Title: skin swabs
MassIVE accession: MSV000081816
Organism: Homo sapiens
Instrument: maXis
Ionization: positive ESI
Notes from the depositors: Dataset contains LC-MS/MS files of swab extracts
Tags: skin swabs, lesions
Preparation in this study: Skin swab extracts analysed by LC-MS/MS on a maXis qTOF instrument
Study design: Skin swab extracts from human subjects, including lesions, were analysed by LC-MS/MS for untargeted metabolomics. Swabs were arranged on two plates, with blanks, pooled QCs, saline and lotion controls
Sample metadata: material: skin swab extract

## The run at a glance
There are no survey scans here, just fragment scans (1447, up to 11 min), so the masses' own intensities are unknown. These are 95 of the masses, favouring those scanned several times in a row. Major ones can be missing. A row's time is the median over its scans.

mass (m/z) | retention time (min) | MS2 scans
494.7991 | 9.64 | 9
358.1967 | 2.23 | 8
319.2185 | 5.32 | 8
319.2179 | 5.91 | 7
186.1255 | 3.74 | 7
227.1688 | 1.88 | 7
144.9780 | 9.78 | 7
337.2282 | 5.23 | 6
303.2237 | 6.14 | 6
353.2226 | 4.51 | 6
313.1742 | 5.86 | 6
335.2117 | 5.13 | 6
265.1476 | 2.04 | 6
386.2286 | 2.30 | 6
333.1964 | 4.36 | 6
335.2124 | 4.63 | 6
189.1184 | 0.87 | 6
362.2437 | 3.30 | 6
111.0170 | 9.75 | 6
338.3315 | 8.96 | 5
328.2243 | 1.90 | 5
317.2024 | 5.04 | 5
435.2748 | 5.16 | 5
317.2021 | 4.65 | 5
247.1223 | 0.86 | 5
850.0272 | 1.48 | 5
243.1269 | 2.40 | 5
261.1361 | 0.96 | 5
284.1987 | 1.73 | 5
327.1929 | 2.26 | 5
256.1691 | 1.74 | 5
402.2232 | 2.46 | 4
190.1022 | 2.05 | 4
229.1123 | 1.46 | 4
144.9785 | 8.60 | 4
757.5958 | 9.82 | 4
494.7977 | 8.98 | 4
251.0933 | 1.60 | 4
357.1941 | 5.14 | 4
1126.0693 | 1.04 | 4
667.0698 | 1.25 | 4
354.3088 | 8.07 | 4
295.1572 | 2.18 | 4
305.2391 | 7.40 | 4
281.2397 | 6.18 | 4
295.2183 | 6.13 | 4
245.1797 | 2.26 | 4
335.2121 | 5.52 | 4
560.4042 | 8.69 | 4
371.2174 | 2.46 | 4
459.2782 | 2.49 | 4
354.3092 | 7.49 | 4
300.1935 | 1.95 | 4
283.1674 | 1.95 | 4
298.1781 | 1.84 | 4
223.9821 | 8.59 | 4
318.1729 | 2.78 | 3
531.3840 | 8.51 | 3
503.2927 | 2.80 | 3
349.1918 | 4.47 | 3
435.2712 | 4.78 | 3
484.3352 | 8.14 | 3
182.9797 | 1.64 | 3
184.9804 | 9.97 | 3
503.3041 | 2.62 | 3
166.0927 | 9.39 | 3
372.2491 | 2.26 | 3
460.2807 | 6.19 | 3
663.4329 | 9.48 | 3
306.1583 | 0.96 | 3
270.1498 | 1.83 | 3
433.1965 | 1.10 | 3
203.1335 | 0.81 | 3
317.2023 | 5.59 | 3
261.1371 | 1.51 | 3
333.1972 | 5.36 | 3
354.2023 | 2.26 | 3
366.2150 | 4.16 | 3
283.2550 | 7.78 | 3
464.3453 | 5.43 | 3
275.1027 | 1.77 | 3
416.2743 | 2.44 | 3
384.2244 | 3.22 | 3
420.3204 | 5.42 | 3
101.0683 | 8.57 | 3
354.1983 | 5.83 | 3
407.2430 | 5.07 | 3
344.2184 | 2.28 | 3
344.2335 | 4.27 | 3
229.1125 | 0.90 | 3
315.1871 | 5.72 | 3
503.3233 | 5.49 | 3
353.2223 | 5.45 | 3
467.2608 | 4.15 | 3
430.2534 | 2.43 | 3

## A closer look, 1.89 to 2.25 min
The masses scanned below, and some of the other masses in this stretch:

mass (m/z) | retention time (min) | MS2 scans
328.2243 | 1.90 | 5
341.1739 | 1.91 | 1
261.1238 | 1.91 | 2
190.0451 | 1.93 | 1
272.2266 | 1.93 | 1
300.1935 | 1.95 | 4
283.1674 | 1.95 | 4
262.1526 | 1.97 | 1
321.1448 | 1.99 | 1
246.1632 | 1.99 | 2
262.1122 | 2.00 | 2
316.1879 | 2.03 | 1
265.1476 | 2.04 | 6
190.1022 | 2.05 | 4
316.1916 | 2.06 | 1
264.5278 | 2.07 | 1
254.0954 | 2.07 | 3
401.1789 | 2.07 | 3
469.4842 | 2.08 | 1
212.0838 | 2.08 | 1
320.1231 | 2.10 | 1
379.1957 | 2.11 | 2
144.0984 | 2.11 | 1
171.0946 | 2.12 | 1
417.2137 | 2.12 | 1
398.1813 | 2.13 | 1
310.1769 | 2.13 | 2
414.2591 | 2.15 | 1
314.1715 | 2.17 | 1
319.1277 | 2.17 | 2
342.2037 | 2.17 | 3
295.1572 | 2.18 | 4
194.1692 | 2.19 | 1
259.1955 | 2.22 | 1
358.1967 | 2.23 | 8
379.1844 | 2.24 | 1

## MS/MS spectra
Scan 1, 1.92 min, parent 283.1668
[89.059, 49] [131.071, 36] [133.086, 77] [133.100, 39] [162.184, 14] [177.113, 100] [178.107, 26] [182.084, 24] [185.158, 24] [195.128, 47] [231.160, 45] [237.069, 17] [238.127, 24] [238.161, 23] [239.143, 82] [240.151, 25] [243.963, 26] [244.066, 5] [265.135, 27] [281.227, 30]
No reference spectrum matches. Ranked ion formulas (unconfirmed): C12H28O5P+ 0.26. Fragments with one fitting formula: 89.059 C4H9O2+.

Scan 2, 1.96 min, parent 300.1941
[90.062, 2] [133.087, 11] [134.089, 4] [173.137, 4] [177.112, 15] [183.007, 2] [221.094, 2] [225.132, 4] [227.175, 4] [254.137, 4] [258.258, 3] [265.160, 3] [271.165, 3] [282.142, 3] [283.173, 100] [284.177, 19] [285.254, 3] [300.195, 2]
Best ion formula, uncertain: C19H26NO2+. Much of the strong signal is not assigned to this ion.

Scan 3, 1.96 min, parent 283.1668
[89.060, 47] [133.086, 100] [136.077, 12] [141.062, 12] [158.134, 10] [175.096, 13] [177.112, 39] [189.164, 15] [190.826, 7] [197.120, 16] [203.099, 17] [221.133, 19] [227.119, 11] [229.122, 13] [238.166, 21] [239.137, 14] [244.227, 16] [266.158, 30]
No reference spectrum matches. Ranked ion formulas (unconfirmed): C12H28O5P+ 0.18. Fragments with one fitting formula: 89.060 C4H9O2+.

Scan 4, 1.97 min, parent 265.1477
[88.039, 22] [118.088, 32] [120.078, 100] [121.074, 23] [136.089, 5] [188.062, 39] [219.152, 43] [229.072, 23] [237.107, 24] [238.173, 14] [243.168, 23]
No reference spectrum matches. No confident formula. Fragments with one fitting formula: 88.039 C3H6NO2+.

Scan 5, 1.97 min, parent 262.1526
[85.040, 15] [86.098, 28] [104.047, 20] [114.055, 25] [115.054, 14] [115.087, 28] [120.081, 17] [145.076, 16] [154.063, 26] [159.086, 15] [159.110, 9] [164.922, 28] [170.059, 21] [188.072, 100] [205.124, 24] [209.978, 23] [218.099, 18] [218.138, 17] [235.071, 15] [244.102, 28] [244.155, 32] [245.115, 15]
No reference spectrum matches. No confident formula. Fragments with one fitting formula: 115.087 C5H11N2O+, 86.098 C5H12N+, 85.040 C3H5N2O+.

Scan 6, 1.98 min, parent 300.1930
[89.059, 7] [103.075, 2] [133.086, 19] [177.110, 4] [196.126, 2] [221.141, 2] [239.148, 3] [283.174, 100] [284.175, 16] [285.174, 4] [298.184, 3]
Best ion formula, uncertain: C19H26NO2+. A better scan would help confirm this. Much of the strong signal is not assigned to this ion.

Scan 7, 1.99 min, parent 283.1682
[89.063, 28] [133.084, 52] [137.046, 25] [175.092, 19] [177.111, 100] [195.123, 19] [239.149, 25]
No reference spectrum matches. Ranked ion formulas (unconfirmed): C12H28O5P+ 0.08.

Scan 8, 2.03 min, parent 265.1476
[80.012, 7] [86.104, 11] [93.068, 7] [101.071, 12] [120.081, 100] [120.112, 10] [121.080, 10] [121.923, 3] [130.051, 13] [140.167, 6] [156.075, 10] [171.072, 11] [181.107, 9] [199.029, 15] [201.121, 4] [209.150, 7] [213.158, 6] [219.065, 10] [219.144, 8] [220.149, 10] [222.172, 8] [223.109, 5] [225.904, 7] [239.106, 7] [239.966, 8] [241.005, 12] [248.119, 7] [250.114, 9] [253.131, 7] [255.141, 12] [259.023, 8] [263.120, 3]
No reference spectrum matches. Ranked ion formulas (unconfirmed): C13H21N4S+ 0.18. Fragments with one fitting formula: 120.112 C4H14N3O+.

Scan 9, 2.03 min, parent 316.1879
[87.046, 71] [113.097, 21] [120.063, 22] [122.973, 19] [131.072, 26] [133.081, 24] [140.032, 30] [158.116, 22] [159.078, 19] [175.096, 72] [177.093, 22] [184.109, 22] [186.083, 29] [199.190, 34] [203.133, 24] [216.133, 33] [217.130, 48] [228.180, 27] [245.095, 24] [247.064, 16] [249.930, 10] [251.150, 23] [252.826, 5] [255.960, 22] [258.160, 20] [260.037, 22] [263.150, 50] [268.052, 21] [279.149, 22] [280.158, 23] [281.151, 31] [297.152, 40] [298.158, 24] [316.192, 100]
Best ion formula, uncertain: C19H26NO3+. A better scan would help confirm this. Much of the strong signal is not assigned to this ion.

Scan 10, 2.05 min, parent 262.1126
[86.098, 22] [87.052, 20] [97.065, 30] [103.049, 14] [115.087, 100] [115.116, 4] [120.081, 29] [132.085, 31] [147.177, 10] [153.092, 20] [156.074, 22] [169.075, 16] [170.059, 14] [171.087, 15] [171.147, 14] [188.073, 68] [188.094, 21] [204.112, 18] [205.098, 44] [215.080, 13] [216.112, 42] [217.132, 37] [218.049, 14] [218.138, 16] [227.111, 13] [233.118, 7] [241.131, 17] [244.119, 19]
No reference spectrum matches. No confident formula. Fragments with one fitting formula: 86.098 C5H12N+.

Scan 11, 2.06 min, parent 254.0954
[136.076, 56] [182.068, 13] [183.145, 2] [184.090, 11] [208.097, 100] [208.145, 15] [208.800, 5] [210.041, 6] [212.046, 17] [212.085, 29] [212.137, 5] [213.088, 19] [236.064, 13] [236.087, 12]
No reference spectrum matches. No confident formula. Losses from the precursor: H2O to 236.087, C2H2O to 212.085, C3H6 to 212.046.

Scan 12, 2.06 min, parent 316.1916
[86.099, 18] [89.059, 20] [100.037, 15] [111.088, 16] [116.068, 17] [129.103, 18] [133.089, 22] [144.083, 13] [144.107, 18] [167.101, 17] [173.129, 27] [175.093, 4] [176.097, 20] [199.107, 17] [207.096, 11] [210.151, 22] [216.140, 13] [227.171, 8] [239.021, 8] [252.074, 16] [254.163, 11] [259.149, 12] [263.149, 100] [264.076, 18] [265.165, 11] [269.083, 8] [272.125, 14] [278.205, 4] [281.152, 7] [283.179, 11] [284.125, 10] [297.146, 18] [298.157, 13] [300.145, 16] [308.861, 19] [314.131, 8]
Best ion formula, uncertain: C19H26NO3+. A better scan would help confirm this.

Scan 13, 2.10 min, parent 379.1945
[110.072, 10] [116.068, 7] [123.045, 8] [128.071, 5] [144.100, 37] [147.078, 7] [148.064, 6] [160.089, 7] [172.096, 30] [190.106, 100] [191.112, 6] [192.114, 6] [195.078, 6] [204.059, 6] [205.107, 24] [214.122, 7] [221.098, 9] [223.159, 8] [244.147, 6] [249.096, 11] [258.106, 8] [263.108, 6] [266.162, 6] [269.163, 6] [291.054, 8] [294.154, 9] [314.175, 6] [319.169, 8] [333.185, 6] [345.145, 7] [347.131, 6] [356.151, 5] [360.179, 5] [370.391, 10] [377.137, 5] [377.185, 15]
Composition C15H32NaO9+; not identified further. This ion alone may not settle the call. Much of the strong signal is not assigned to this ion.

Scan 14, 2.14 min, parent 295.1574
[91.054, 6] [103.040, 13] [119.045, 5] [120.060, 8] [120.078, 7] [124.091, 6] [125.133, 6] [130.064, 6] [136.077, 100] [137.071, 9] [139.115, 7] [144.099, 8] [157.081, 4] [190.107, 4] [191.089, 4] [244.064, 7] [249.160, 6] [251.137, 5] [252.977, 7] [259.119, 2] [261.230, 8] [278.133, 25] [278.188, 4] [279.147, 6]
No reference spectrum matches. Ranked ion formulas (unconfirmed): C14H23N4OS+ 0.38. Losses from the precursor: NH3 to 278.133. Fragments with one fitting formula: 125.133 C9H17+.

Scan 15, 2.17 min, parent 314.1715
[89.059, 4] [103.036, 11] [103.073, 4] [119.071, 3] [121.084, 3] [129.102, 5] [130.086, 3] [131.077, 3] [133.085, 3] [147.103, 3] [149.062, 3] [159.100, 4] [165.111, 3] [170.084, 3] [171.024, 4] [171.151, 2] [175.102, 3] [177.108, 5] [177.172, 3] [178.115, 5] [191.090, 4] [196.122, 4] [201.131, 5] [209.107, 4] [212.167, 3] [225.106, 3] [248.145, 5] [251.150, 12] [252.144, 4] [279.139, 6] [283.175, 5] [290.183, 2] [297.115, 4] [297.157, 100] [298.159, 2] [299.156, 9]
Composition C19H24NO3+; not identified further. A better scan would help confirm this. Much of the strong signal is not assigned to this ion.

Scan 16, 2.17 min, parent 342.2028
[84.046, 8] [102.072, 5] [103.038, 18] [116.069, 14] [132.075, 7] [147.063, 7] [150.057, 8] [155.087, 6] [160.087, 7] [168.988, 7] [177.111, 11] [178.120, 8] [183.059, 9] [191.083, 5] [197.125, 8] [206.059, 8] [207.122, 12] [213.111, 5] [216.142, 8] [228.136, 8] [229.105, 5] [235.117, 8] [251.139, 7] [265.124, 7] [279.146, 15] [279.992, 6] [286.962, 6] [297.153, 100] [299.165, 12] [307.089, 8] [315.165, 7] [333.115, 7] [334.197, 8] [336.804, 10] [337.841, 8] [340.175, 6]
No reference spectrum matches. No confident formula. Fragments with one fitting formula: 116.069 C5H10NO2+, 103.038 C4H7O3+, 84.046 C4H6NO+.

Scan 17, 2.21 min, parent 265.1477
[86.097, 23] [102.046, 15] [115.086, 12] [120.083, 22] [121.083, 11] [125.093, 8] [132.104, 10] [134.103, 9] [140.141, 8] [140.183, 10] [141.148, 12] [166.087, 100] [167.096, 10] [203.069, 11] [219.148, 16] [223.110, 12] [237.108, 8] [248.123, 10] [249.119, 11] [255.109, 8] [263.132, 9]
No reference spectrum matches. No confident formula. Fragments with one fitting formula: 140.141 C9H18N+, 115.086 C5H11N2O+, 86.097 C5H12N+.

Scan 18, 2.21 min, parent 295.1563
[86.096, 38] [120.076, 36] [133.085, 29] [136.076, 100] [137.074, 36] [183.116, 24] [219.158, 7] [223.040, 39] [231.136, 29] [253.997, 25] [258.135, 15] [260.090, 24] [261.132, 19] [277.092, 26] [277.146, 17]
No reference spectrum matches. No confident formula. Losses from the precursor: H2O to 277.146. Fragments with one fitting formula: 86.096 C5H12N+.

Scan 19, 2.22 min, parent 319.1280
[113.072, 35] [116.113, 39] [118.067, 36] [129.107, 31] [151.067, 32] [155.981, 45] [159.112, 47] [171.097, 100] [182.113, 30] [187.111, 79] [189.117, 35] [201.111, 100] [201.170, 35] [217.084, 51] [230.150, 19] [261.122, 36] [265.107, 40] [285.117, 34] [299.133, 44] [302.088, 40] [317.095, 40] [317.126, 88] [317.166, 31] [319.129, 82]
Best ion formula, uncertain: C19H20NaO3+. This ion alone may not settle the call. Much of the strong signal is not assigned to this ion.

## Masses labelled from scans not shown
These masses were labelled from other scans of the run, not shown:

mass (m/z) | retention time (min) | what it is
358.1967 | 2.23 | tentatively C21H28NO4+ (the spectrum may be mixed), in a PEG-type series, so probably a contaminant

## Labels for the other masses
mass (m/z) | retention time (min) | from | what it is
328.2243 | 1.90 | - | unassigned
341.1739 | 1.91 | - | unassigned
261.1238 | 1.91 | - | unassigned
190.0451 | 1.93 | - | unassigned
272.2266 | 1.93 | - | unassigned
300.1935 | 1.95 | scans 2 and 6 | tentatively C19H26NO2+ (the spectrum may be mixed)
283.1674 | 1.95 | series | probably a PEG-type polymer or detergent, one of a series 44.026 Da apart in neutral mass
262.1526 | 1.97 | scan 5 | unassigned
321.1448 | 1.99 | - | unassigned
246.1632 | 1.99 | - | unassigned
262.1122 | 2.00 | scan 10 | unassigned
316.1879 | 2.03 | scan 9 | tentatively C19H26NO3+ (the spectrum may be mixed)
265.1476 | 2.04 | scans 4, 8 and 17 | unassigned
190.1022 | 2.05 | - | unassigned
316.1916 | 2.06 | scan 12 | tentatively C19H26NO3+
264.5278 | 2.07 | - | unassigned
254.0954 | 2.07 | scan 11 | unassigned
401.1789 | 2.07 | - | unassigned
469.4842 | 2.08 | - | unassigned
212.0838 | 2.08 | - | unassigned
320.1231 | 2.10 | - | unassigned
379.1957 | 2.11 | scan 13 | probably C15H32NaO9+ (the spectrum may be mixed)
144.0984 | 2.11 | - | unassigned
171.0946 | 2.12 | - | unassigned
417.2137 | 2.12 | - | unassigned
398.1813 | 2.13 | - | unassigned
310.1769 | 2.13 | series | probably a PEG-type polymer or detergent, one of a series 44.026 Da apart in neutral mass
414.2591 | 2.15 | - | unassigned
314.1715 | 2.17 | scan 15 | probably C19H24NO3+ (the spectrum may be mixed), in a PEG-type series, so probably a contaminant
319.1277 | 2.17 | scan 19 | tentatively C19H20NaO3+ (the spectrum may be mixed)
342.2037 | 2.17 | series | probably a PEG-type polymer or detergent, one of a series 44.026 Da apart in neutral mass
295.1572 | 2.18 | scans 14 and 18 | unassigned
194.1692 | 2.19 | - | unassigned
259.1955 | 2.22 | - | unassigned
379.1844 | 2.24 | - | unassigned